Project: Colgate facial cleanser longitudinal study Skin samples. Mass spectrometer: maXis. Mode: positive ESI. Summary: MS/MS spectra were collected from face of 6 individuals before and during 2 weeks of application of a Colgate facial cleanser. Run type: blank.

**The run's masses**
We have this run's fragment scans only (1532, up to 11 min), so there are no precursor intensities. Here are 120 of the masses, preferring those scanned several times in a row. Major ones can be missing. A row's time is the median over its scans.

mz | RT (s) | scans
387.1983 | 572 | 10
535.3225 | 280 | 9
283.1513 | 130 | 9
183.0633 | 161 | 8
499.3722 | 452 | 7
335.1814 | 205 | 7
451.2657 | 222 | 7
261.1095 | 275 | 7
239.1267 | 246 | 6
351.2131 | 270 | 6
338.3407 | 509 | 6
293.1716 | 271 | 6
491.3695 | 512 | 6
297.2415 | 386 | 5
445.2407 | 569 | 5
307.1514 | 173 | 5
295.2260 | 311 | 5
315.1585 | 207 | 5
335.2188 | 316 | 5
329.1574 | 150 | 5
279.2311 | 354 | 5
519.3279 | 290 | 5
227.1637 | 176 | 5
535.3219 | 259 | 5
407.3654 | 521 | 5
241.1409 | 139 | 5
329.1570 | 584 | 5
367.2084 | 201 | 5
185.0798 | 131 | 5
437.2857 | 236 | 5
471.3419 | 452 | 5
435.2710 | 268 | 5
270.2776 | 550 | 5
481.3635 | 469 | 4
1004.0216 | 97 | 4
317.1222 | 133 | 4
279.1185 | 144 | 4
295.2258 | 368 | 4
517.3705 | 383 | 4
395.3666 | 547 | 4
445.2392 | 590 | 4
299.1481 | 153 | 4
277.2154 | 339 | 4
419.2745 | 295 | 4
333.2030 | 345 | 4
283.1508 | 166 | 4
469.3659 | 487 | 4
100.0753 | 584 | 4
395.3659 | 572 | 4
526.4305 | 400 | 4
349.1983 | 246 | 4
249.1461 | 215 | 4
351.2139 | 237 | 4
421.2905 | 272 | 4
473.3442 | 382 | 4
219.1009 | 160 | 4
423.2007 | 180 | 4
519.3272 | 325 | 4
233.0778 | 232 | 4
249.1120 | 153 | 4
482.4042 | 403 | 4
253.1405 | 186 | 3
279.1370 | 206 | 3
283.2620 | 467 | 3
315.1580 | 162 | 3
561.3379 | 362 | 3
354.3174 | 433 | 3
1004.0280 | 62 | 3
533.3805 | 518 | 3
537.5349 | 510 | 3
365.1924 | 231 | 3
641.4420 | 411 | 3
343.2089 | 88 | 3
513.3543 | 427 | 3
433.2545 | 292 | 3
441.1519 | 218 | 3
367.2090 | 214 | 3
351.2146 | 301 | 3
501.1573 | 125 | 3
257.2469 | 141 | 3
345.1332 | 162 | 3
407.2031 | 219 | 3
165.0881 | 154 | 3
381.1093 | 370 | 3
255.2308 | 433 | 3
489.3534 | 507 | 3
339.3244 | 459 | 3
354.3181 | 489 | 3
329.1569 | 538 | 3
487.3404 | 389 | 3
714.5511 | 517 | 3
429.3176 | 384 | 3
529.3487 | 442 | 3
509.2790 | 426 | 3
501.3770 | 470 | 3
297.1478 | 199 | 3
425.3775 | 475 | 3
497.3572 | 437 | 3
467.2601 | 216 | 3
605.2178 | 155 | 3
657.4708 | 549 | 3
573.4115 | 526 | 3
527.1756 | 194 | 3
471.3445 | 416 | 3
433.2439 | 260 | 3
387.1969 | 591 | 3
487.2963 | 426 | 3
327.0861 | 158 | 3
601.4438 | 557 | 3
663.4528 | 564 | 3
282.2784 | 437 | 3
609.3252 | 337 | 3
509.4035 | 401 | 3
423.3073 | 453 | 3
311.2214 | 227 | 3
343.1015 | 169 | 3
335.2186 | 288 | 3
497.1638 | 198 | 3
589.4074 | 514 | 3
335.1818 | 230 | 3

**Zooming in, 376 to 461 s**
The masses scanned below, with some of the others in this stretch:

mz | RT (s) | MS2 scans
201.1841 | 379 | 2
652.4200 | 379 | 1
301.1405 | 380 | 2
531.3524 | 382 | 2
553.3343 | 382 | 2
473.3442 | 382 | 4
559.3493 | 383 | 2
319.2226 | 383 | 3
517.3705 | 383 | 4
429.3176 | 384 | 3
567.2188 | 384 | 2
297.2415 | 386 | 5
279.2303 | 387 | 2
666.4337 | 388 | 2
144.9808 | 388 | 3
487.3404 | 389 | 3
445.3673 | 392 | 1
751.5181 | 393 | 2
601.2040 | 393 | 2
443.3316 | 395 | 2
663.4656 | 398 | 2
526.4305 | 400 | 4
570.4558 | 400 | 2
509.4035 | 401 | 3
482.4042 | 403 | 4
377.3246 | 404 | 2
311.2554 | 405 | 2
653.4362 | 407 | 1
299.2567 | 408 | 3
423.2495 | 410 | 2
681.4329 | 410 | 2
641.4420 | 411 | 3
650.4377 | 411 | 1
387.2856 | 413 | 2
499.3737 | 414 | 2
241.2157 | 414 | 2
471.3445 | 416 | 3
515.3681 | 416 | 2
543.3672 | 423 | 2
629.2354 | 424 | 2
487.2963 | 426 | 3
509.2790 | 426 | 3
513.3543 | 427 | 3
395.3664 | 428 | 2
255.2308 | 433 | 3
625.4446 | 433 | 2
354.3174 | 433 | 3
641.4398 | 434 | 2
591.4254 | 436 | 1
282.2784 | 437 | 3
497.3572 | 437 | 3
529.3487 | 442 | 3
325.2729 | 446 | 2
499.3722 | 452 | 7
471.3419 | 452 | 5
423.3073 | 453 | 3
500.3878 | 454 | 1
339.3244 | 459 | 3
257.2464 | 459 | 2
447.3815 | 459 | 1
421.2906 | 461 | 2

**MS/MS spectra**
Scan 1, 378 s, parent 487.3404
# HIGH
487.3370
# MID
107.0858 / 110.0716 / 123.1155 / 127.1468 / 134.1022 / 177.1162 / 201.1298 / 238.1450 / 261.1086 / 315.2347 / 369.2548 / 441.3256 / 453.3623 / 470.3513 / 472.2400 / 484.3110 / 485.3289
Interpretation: Best ion formula, uncertain: C30H47O5+. This scan alone may not settle the call.

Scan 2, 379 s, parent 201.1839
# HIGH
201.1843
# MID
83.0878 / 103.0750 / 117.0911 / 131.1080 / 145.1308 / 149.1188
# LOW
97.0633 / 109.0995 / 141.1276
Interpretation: Composition C12H25O2+; not identified further. This scan alone may not settle the call.

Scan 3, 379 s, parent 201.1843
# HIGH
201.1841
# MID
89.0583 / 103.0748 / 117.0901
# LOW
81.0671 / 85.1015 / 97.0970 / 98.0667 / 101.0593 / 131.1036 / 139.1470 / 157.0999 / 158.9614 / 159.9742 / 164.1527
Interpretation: Ion C12H25O2+, likely [M+H]+ of C12H24O2; structure open. Estimated probability 0.93.
Peaks:
201.1841 C12H25O2+ precursor
139.1470 C10H19+ loss of C2H6O2
117.0901 C6H13O2+ loss of C6H12
103.0748 C5H11O2+ loss of C7H14
101.0593 C5H9O2+
85.1015 C6H13+

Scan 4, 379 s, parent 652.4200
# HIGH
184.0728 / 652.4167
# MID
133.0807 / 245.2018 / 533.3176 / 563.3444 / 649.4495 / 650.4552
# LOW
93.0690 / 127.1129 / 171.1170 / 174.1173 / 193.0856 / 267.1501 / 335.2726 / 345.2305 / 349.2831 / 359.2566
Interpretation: Best ion formula, uncertain: C32H63NO10P+. This scan alone may not settle the call. Estimated probability 0.86.
Peaks:
652.4167 C32H63NO10P+ precursor
563.3444 C32H52O6P+
193.0856 C11H13O3+
184.0728 C5H15NO4P+
171.1170 C13H15+
93.0690 C7H9+

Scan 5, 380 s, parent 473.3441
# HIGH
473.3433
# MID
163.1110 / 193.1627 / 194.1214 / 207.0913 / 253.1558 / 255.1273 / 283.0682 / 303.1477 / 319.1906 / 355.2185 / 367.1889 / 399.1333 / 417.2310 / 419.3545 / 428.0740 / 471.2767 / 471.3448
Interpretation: Best ion formula, uncertain: C26H49O7+. This scan alone may not settle the call.

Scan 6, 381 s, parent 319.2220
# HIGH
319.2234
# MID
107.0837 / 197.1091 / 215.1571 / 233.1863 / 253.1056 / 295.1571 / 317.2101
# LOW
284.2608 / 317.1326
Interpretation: Best ion formula, uncertain: C18H32NaO3+. This scan alone may not settle the call.

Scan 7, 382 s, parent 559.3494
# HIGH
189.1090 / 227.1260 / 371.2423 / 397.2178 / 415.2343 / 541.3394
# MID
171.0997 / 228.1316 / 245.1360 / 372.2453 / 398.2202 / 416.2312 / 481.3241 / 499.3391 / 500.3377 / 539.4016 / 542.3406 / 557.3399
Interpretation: Best ion formula, uncertain: C29H51O10+.
Peaks:
541.3394 C29H49O9+ loss of H2O
415.2343 C21H35O8+
371.2423 C20H35O6+
245.1360 C12H21O5+
227.1260 C12H19O4+

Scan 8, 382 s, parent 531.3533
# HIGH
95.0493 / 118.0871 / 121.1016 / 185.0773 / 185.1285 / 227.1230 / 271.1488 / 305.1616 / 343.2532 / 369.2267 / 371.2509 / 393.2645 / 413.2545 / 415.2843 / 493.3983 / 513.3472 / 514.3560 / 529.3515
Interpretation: Low-mass fragments fit 121.1016 C9H13+, 118.0871 C5H12NO2+. No confident formula. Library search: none.

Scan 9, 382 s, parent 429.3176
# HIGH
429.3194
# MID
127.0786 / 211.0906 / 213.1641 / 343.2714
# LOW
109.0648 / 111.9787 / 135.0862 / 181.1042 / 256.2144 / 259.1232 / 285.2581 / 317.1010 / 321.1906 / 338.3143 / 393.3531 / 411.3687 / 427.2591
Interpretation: Best ion formula, uncertain: C22H46NaO6+. Another ion of the same compound would help confirm this.

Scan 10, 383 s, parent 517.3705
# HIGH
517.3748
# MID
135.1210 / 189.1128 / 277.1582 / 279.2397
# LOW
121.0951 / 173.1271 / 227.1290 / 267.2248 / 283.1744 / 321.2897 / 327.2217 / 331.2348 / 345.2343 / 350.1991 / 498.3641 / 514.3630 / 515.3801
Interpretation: Best ion formula, uncertain: C26H54NaO8+. Another ion of the same compound would help confirm this.

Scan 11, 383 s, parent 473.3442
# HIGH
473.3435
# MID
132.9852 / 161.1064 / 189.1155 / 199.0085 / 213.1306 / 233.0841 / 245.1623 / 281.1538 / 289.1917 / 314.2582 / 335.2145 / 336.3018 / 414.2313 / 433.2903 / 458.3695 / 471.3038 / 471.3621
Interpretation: Best ion formula, uncertain: C26H49O7+. This scan alone may not settle the call.

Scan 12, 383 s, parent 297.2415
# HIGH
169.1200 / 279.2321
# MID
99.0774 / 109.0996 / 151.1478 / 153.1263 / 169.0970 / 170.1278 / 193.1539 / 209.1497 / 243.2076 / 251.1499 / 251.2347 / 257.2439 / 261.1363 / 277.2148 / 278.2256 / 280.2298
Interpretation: Ion C18H33O3+, likely [M+H]+ of C18H32O3; structure open. Estimated probability 0.87.
Peaks:
279.2321 C18H31O2+ loss of H2O
251.2347 C17H31O+ loss of CH2O2
153.1263 C10H17O+
151.1478 C11H19+

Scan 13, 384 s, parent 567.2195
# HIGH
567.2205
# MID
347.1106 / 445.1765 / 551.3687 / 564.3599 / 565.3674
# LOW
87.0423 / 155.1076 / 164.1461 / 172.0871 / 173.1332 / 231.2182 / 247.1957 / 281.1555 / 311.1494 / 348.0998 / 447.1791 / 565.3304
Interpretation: Best ion formula, uncertain: C29H36NaO10+.

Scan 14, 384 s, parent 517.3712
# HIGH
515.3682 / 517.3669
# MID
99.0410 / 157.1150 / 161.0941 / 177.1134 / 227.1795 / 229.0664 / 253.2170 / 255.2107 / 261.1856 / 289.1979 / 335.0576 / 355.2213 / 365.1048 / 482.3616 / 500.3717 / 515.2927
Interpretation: Best ion formula, uncertain: C26H54NaO8+. Another ion of the same compound would help confirm this.

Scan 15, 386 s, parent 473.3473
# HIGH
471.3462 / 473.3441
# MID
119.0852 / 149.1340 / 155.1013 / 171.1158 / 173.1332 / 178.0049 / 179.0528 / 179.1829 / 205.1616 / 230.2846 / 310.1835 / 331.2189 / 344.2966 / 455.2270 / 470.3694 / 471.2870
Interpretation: Best ion formula, uncertain: C26H49O7+. This scan alone may not settle the call.

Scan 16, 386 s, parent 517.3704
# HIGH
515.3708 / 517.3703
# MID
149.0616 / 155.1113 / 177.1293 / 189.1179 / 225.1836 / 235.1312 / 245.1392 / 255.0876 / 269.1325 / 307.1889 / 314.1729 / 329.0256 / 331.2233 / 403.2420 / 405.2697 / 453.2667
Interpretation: Best ion formula, uncertain: C26H54NaO8+. Another ion of the same compound would help confirm this.

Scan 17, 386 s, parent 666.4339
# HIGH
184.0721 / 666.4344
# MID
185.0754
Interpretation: Probably PC 25:1;O2, C33H64NO10P, as [M+H]+. Estimated probability 0.83.
Peaks:
666.4344 C33H65NO10P+ precursor
184.0721 C5H15NO4P+

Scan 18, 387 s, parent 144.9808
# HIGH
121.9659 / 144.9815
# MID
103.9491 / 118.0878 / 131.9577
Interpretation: Best ion formula, uncertain: C2H7ClO3P+.

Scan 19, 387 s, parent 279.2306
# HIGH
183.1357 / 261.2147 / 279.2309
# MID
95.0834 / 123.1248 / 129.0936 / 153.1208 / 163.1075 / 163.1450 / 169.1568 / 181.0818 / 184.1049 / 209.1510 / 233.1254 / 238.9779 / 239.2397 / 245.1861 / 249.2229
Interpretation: Best ion formula, uncertain: C18H31O2+. This scan alone may not settle the call. Much of the strong signal is not assigned to this ion.

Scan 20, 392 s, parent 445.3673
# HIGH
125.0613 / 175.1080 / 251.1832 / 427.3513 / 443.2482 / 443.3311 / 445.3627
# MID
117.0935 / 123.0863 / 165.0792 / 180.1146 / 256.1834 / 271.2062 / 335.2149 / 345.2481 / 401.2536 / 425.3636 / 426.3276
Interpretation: Best ion formula, uncertain: C29H49O3+. Much of the strong signal is not assigned to this ion.

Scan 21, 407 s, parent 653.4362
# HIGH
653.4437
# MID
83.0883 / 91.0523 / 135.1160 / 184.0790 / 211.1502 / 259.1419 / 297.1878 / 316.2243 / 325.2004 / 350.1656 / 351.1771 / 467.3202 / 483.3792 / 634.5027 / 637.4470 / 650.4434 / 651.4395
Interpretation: No confident formula. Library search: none.

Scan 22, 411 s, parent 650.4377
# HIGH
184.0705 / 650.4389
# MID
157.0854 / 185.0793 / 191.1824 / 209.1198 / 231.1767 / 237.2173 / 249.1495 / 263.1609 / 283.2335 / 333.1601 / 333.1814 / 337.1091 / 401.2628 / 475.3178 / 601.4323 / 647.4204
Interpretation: Best ion formula, uncertain: C33H65NO9P+.

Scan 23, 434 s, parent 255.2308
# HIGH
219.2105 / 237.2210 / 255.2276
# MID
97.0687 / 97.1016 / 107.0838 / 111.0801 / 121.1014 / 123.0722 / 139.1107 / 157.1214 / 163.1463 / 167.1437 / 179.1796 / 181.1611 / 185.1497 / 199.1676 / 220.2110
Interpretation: Composition C16H31O2+; not identified further. Estimated probability 1.00.
Peaks:
237.2210 C16H29O+ loss of H2O
219.2105 C16H27+ loss of 2 H2O
199.1676 C12H23O2+ loss of C4H8
179.1796 C13H23+ loss of C3H8O2
167.1437 C11H19O+ loss of C5H12O
157.1214 C9H17O2+ loss of C7H14
139.1107 C9H15O+
121.1014 C9H13+
111.0801 C7H11O+
97.1016 C7H13+

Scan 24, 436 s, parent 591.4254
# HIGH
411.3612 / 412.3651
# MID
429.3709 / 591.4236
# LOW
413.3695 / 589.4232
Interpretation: Ion C35H59O7+, likely [M+H]+ of C35H58O7; structure open. Estimated probability 0.95.
Chance of each structure for C35H58O7 [M+H]+:
0.47 CCC(CCC(C)C1CCC2C3C(=O)C=C4CC(OC5OC(CO)C(O)C(O)C5O)CCC4(C)C3CCC12C)C(C)C
0.53 other
Peaks:
591.4236 C35H59O7+ precursor
429.3709 C29H49O2+
411.3612 C29H47O+

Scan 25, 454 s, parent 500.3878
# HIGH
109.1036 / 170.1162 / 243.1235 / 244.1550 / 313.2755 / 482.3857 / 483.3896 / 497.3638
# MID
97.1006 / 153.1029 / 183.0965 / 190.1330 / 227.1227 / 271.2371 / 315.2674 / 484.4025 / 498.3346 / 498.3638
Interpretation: Low-mass fragments fit 153.1029 C8H13N2O+, 97.1006 C7H13+. No confident formula. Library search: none.

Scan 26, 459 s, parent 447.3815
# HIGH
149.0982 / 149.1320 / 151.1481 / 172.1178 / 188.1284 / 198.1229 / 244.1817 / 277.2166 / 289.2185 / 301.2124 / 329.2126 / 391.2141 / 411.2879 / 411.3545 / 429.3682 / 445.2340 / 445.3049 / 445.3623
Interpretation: Best ion formula, uncertain: C29H51O3+. Much of the strong signal is not assigned to this ion.

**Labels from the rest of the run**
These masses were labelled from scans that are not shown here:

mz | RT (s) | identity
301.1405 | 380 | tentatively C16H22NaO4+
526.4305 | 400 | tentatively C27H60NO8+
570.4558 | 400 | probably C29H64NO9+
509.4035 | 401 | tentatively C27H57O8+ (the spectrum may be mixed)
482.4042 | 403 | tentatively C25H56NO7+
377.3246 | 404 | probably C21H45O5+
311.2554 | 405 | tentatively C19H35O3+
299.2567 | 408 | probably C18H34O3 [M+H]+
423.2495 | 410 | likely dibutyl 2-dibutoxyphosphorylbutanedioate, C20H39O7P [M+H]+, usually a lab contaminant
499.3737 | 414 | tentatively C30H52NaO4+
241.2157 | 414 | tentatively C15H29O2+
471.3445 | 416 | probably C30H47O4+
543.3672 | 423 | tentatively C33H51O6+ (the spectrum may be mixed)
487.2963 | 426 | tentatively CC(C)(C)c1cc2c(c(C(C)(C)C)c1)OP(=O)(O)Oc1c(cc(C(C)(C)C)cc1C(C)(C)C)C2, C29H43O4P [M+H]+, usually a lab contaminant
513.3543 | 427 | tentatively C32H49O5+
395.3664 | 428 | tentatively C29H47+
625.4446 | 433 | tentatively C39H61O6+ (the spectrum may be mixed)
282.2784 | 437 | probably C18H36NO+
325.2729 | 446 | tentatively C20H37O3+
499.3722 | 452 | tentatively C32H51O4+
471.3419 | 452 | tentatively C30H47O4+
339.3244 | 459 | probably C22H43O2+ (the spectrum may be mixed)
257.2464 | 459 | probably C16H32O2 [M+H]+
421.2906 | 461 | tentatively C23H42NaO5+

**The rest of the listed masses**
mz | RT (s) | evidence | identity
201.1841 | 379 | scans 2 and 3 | probably C12H24O2 [M+H]+
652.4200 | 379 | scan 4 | tentatively C32H63NO10P+
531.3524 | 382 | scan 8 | unknown
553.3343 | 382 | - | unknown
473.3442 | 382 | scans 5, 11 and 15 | tentatively C26H49O7+, in a PEG-type series, so probably a contaminant
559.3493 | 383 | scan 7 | tentatively C29H51O10+
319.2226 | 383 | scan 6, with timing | probably [M+Na]+ of the molecule that gives 297.2415 (C18H32O3)
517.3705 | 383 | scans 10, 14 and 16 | tentatively C26H54NaO8+, in a PEG-type series, so probably a contaminant
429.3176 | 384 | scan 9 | tentatively C22H46NaO6+, in a PEG-type series, so probably a contaminant
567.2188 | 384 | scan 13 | tentatively C29H36NaO10+
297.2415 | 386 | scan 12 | probably C18H32O3 [M+H]+
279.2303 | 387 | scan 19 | tentatively C18H31O2+ (the spectrum may be mixed)
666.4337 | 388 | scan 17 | likely PC 25:1;O2, C33H64NO10P [M+H]+
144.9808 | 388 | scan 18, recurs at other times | tentatively C2H7ClO3P+ (perhaps background, or a peak's tail)
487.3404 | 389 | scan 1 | tentatively C30H47O5+
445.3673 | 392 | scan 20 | tentatively C29H49O3+ (the spectrum may be mixed)
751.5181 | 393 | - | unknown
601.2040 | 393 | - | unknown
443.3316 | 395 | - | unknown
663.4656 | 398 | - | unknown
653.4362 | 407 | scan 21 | unknown
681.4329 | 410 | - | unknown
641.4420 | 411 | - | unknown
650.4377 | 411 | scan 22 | tentatively C33H65NO9P+
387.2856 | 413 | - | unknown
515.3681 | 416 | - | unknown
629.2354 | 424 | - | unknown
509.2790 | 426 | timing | probably [M+Na]+ of the molecule that gives 487.2963 (C29H43O4P), usually a lab contaminant
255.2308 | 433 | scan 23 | C16H31O2+
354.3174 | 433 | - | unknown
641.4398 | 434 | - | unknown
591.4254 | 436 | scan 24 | probably C35H58O7 [M+H]+
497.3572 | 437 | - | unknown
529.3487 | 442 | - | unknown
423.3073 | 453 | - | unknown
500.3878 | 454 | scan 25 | unknown
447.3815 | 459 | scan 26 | tentatively C29H51O3+ (the spectrum may be mixed)

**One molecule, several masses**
- At 386 s, 2 masses probably come from one molecule, C18H32O3: 297.2415 [M+H]+ and 319.2226 [M+Na]+.
- At 426 s, 2 masses probably come from one molecule, tentatively CC(C)(C)c1cc2c(c(C(C)(C)C)c1)OP(=O)(O)Oc1c(cc(C(C)(C)C)cc1C(C)(C)C)C2 (C29H43O4P), usually a lab contaminant: 487.2963 [M+H]+ and 509.2790 [M+Na]+.